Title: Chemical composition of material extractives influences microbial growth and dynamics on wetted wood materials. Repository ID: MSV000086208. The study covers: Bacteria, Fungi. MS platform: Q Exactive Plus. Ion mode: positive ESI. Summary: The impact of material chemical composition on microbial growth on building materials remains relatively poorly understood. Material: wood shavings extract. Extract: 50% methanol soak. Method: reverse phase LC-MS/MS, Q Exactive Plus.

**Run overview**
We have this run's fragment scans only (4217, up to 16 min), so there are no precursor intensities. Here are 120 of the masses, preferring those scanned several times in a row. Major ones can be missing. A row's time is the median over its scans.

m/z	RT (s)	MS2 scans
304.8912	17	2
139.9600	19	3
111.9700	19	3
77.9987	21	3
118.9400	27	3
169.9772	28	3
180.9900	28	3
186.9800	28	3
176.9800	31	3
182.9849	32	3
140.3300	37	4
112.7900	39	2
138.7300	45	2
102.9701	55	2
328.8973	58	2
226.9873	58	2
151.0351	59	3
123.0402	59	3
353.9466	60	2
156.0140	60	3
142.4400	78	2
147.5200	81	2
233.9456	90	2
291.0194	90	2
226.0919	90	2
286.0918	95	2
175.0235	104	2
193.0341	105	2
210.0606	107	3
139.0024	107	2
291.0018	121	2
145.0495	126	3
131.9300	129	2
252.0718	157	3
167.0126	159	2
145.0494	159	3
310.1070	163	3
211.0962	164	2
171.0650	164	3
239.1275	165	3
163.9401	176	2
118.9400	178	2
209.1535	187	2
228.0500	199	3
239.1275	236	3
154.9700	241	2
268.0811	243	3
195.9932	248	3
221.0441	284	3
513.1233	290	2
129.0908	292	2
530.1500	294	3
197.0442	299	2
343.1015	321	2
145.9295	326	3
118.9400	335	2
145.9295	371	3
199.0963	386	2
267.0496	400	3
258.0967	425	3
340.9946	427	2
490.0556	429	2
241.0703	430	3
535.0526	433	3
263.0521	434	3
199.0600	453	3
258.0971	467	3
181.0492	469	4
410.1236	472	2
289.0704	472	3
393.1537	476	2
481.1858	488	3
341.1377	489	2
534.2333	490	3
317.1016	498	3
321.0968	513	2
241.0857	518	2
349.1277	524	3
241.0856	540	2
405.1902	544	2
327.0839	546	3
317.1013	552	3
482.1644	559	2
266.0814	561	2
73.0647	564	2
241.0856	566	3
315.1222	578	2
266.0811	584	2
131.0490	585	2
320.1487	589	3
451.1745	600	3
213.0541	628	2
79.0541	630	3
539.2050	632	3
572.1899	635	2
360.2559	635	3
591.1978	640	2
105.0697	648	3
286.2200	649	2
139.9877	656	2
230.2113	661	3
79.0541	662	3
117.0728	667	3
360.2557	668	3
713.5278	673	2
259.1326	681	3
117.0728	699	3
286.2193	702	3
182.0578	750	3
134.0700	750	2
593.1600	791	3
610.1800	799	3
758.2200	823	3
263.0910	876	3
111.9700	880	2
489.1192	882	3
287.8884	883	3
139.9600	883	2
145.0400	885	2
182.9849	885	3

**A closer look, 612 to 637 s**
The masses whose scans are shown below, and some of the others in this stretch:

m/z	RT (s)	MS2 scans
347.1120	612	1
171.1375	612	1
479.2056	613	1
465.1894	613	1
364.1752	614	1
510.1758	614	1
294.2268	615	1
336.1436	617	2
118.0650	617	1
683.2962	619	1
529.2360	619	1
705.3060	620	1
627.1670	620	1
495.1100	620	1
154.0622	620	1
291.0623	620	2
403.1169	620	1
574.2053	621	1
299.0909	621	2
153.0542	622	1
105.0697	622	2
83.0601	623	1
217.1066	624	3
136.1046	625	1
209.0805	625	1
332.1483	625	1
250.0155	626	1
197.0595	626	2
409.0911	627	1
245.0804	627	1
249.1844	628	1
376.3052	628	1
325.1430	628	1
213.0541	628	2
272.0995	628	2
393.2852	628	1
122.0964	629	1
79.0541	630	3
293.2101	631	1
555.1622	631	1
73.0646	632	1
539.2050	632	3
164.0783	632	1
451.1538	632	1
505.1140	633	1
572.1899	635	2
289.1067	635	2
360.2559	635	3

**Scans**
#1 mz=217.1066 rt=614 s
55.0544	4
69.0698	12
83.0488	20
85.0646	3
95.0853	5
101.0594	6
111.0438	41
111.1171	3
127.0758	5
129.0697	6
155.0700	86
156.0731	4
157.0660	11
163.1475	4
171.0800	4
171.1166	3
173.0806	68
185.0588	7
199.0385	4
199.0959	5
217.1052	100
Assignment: [M+H]+ of C10H16O5; best candidate, uncertain: Lactone G (AA-DEG), O=C1CCCCC(=O)OCCOCCO1. Confidence 0.65.
Fragment ions: 55.0544 C4H7+; 69.0698 C5H9+; 83.0488 C5H7O+; 95.0853 C7H11+; 101.0594 C5H9O2+; 111.0438 C6H7O2+; 127.0758 C7H11O2+ (C3H6O3 lost); 155.0700 C8H11O3+ (C2H6O2 lost); 173.0806 C8H13O4+ (C2H4O lost); 199.0959 C10H15O4+ (H2O lost); 217.1052 C10H17O5+ (precursor)
Ranked candidates: Lactone G (AA-DEG), O=C1CCCCC(=O)OCCOCCO1 as [M+H]+, p=65%; bis(2-hydroxyethyl) hexanedioate, O=C(CCCCC(=O)OCCO)OCCO as [M+H-H2O]+, p=7%; 6-[2-(2-hydroxyethoxy)ethoxy]-6-oxohexanoic acid, O=C(O)CCCCC(=O)OCCOCCO as [M+H-H2O]+, p=6%; not listed, p=22%

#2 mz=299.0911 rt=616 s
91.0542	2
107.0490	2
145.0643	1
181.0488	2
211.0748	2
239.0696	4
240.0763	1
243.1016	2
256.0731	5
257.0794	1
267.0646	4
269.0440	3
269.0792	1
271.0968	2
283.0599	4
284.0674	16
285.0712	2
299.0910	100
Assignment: Composition C17H15O5+; not identified further. Confidence 0.90.
Fragment ions: 91.0542 C7H7+; 107.0490 C7H7O+; 145.0643 C10H9O+; 181.0488 C9H9O4+; 211.0748 C14H11O2+ (C3H4O3 lost); 239.0696 C15H11O3+ (C2H4O2 lost); 243.1016 C15H15O3+ (C2O2 lost); 267.0646 C16H11O4+ (CH4O lost); 269.0440 C15H9O5+ (C2H6 lost); 269.0792 C16H13O4+ (CH2O lost); 271.0968 C16H15O4+ (CO lost); 283.0599 C16H11O5+ (CH4 lost); 299.0910 C17H15O5+ (precursor)
Ranked candidates for C17H14O5 [M+H]+: 4'-Hydroxy-5,7-dimethoxy-4-phenylcoumarin, COc1cc(OC)c2c(-c3ccc(O)cc3)cc(=O)oc2c1, p=6%; 1,3-dimethoxy-6H-[1]benzofuro[3,2-c]chromen-9-ol, COc1cc(OC)c2c(c1)OCc1c-2oc2cc(O)ccc12, p=5%; COc1cc(OC)c2c(c1)OC(=Cc1cccc(O)c1)C2=O, p=5%; COc1cc(OC)c2c(c1)OC(=Cc1ccc(O)cc1)C2=O, p=3%; not listed, p=81%

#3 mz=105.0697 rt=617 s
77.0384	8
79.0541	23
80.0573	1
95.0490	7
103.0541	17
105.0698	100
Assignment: Composition C8H9+; not identified further. Confidence 1.00.
Fragment ions: 77.0384 C6H5+ (C2H4 lost); 79.0541 C6H7+ (C2H2 lost); 105.0698 C8H9+ (precursor)

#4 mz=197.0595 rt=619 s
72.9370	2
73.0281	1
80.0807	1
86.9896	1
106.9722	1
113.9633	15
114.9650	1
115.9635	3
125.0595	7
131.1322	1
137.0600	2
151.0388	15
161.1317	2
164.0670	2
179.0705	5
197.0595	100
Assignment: Ion formula probably C13H9O2+. Possibly formed in the source.

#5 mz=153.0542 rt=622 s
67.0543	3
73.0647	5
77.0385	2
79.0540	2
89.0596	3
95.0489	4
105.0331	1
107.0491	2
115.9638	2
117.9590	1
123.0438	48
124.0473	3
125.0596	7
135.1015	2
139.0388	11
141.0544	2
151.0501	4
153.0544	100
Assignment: Ion C8H9O3+, likely [M+H]+ of C8H8O3; structure open. Confidence 0.79.
Fragment ions: 67.0543 C5H7+ (C3H2O3 lost); 77.0385 C6H5+ (C2H4O3 lost); 95.0489 C6H7O+ (C2H2O2 lost); 107.0491 C7H7O+ (CH2O2 lost); 123.0438 C7H7O2+ (CH2O lost); 125.0596 C7H9O2+ (CO lost); 139.0388 C7H7O3+ (CH2 lost)

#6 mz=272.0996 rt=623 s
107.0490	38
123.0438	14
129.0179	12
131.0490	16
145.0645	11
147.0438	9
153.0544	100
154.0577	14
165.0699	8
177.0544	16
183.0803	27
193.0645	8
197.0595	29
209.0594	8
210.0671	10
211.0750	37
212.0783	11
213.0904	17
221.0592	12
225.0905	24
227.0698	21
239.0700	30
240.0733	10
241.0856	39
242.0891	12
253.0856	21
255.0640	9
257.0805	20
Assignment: Likely calcium adduct ion: CaC11H22NO2S+. Confidence 0.57.

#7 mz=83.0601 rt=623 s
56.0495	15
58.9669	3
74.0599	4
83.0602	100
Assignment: Ion C4H7N2+, likely [M+H]+ of C4H6N2; structure open. Confidence 0.97. Class: Azoles.
Fragment ions: 56.0495 C3H6N+ (HCN lost); 83.0602 C4H7N2+ (precursor)
Ranked candidates for C4H6N2 [M+H]+: Fomepizole, Cc1cn[nH]c1, p=30%; 1-Methylimidazole, Cn1ccnc1, p=7%; 4-methylimidazole, Cc1cnc[nH]1, p=4%; not listed, p=59%

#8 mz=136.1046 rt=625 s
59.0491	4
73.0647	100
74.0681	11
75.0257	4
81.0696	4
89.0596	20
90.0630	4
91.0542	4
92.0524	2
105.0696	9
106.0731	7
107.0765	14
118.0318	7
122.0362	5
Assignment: [M+H]+ of C6H14O3; best candidate, uncertain: 2-(2-Ethoxyethoxy)ethanol, CCOCCOCCO. The selected precursor is its M+1 isotope peak. Confidence 0.51.

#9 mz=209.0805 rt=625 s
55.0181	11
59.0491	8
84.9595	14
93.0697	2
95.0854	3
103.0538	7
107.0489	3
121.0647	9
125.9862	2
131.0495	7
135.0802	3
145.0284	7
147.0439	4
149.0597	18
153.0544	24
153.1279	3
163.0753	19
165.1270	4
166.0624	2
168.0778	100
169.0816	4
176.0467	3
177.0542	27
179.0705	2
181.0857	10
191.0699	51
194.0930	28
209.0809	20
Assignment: Tentatively Sinapaldehyde, COc1cc(C=CC=O)cc(OC)c1O or a related isomer (C11H12O4, [M+H]+). Confidence 0.69.
Fragment ions: 55.0181 C3H3O+; 59.0491 C3H7O+; 103.0538 C8H7+; 121.0647 C8H9O+ (C3H4O3 lost); 131.0495 C9H7O+ (C2H6O3 lost); 145.0284 C9H5O2+; 149.0597 C9H9O2+ (C2H4O2 lost); 153.0544 C8H9O3+ (C3H4O lost); 163.0753 C10H11O2+ (CH2O2 lost); 177.0542 C10H9O3+ (CH4O lost); 181.0857 C10H13O3+ (CO lost); 191.0699 C11H11O3+ (H2O lost); 209.0809 C11H13O4+ (precursor)
Ranked candidates for C11H12O4 [M+H]+: Sinapaldehyde, COc1cc(C=CC=O)cc(OC)c1O, p=36%; not listed, p=64%

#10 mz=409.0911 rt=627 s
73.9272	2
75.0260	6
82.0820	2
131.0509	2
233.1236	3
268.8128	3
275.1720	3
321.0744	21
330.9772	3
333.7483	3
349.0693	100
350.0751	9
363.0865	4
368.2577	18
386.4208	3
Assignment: Ion formula probably C20H18NaO8+. This ion alone may not settle the call. Confidence 0.54.
Fragment ions: 363.0865 C19H16NaO6+ (CH2O2 lost)

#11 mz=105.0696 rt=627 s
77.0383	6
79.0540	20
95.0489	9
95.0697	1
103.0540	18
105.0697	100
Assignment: Composition C8H9+; not identified further.

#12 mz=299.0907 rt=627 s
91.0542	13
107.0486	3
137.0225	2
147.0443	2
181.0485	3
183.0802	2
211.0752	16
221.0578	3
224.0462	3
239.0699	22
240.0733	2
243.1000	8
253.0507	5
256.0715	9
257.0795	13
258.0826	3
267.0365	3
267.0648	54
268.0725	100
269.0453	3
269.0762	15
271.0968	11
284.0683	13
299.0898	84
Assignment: Composition C17H15O5+; not identified further. Confidence 0.97.
Fragment ions: 91.0542 C7H7+; 211.0752 C14H11O2+ (C3H4O3 lost); 239.0699 C15H11O3+ (C2H4O2 lost); 243.1000 C15H15O3+ (C2O2 lost); 253.0507 C15H9O4+ (C2H6O lost); 257.0795 C15H13O4+ (C2H2O lost); 267.0648 C16H11O4+ (CH4O lost); 271.0968 C16H15O4+ (CO lost); 299.0898 C17H15O5+ (precursor)

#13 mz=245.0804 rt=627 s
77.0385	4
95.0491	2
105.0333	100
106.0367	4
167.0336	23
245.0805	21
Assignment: Composition C14H13O4+; not identified further. Confidence 1.00.
Fragment ions: 105.0333 C7H5O+; 167.0336 C8H7O4+ (C6H6 lost); 245.0805 C14H13O4+ (precursor)

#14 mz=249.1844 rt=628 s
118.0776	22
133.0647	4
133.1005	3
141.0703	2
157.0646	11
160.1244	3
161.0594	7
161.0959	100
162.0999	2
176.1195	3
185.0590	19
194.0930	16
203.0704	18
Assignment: Composition C16H25O2+; not identified further. Possibly formed in the source. Confidence 0.99.
Fragment ions: 161.0959 C11H13O+ (C5H12O lost)

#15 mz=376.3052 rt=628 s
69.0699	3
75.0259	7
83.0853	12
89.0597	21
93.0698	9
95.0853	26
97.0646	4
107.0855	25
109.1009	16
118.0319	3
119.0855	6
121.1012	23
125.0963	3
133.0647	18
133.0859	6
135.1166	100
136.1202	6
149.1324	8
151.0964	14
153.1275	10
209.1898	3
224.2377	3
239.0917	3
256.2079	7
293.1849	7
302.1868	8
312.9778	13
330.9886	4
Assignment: Ion C20H42NO5+, likely [M+NH4]+ of C20H38O5; structure open. Confidence 0.86.
Fragment ions: 83.0853 C6H11+; 93.0698 C7H9+; 95.0853 C7H11+; 107.0855 C8H11+; 109.1009 C8H13+; 119.0855 C9H11+; 121.1012 C9H13+; 133.0647 C9H9O+; 135.1166 C10H15+; 149.1324 C11H17+; 151.0964 C6H15O4+; 153.1275 C10H17O+

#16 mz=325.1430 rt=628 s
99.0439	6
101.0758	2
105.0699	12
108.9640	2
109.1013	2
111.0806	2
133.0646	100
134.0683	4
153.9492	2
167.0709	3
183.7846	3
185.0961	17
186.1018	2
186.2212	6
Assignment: Ion formula probably C20H21O4+. Confidence 0.77.
Fragment ions: 99.0439 C5H7O2+; 105.0699 C8H9+; 133.0646 C9H9O+; 185.0961 C13H13O+

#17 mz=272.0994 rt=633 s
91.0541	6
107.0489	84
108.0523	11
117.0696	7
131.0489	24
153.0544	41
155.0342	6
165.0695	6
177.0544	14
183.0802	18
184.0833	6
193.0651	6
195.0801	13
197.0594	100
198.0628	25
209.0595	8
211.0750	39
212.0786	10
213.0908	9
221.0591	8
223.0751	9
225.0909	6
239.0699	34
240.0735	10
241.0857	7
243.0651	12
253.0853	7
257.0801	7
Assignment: Ion formula probably C16H15O4+. The selected precursor is its M+1 isotope peak. Confidence 0.75.

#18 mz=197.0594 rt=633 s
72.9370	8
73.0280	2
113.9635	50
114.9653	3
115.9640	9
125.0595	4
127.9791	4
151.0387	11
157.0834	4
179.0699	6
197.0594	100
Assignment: Likely calcium adduct ion: CaC7H13N2O2+. Confidence 0.52.

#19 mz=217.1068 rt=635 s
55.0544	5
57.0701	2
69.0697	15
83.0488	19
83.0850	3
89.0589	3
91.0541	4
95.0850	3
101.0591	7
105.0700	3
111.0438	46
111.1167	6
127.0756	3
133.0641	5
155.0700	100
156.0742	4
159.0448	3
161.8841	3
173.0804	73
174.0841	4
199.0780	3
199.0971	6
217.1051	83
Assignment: [M+H]+ of C10H16O5; best candidate, uncertain: Lactone G (AA-DEG), O=C1CCCCC(=O)OCCOCCO1. Confidence 0.66.
Fragment ions: 55.0544 C4H7+; 69.0697 C5H9+; 83.0488 C5H7O+; 101.0591 C5H9O2+; 111.0438 C6H7O2+; 111.1167 C8H15+; 133.0641 C9H9O+; 155.0700 C8H11O3+ (C2H6O2 lost); 173.0804 C8H13O4+ (C2H4O lost); 199.0971 C10H15O4+ (H2O lost); 217.1051 C10H17O5+ (precursor)
Ranked candidates: Lactone G (AA-DEG), O=C1CCCCC(=O)OCCOCCO1 as [M+H]+, p=66%; bis(2-hydroxyethyl) hexanedioate, O=C(CCCCC(=O)OCCO)OCCO as [M+H-H2O]+, p=7%; 6-[2-(2-hydroxyethoxy)ethoxy]-6-oxohexanoic acid, O=C(O)CCCCC(=O)OCCOCCO as [M+H-H2O]+, p=6%; not listed, p=21%

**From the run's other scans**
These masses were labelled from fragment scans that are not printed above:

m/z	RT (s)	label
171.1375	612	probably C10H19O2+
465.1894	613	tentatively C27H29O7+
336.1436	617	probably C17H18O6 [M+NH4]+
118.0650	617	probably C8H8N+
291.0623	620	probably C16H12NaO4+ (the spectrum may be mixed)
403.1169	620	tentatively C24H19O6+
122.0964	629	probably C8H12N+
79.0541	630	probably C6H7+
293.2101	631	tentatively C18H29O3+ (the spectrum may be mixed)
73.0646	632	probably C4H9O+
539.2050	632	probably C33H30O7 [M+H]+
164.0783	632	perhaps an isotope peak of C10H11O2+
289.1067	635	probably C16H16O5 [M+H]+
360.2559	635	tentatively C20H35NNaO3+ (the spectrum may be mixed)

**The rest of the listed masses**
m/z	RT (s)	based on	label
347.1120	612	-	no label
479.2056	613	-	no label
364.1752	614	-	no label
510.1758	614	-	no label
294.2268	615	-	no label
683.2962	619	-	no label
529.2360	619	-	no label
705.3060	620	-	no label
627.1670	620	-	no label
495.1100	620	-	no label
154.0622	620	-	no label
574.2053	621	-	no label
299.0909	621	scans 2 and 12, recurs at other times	C17H15O5+ (perhaps background, or a peak's tail)
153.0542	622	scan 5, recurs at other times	probably C8H8O3 [M+H]+ (perhaps background, or a peak's tail)
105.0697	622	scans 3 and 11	C8H9+
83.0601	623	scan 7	probably C4H6N2 [M+H]+
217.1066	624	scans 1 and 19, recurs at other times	tentatively Lactone G (AA-DEG), C10H16O5 [M+H]+, usually a lab contaminant (perhaps background, or a peak's tail)
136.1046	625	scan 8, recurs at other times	perhaps an isotope peak of C6H15O3+ (perhaps background, or a peak's tail)
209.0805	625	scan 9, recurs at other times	tentatively Sinapaldehyde or an isomer, C11H12O4 [M+H]+ (perhaps background, or a peak's tail)
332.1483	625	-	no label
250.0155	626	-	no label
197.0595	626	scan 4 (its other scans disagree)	tentatively C13H9O2+
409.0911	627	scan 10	tentatively C20H18NaO8+
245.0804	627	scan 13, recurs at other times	C14H13O4+ (perhaps background, or a peak's tail)
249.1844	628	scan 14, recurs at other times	C16H25O2+ (perhaps background, or a peak's tail)
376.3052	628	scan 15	probably C20H38O5 [M+NH4]+
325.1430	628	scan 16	tentatively C20H21O4+
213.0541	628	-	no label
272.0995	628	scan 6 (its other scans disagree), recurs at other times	probably a calcium adduct ion (perhaps background, or a peak's tail)
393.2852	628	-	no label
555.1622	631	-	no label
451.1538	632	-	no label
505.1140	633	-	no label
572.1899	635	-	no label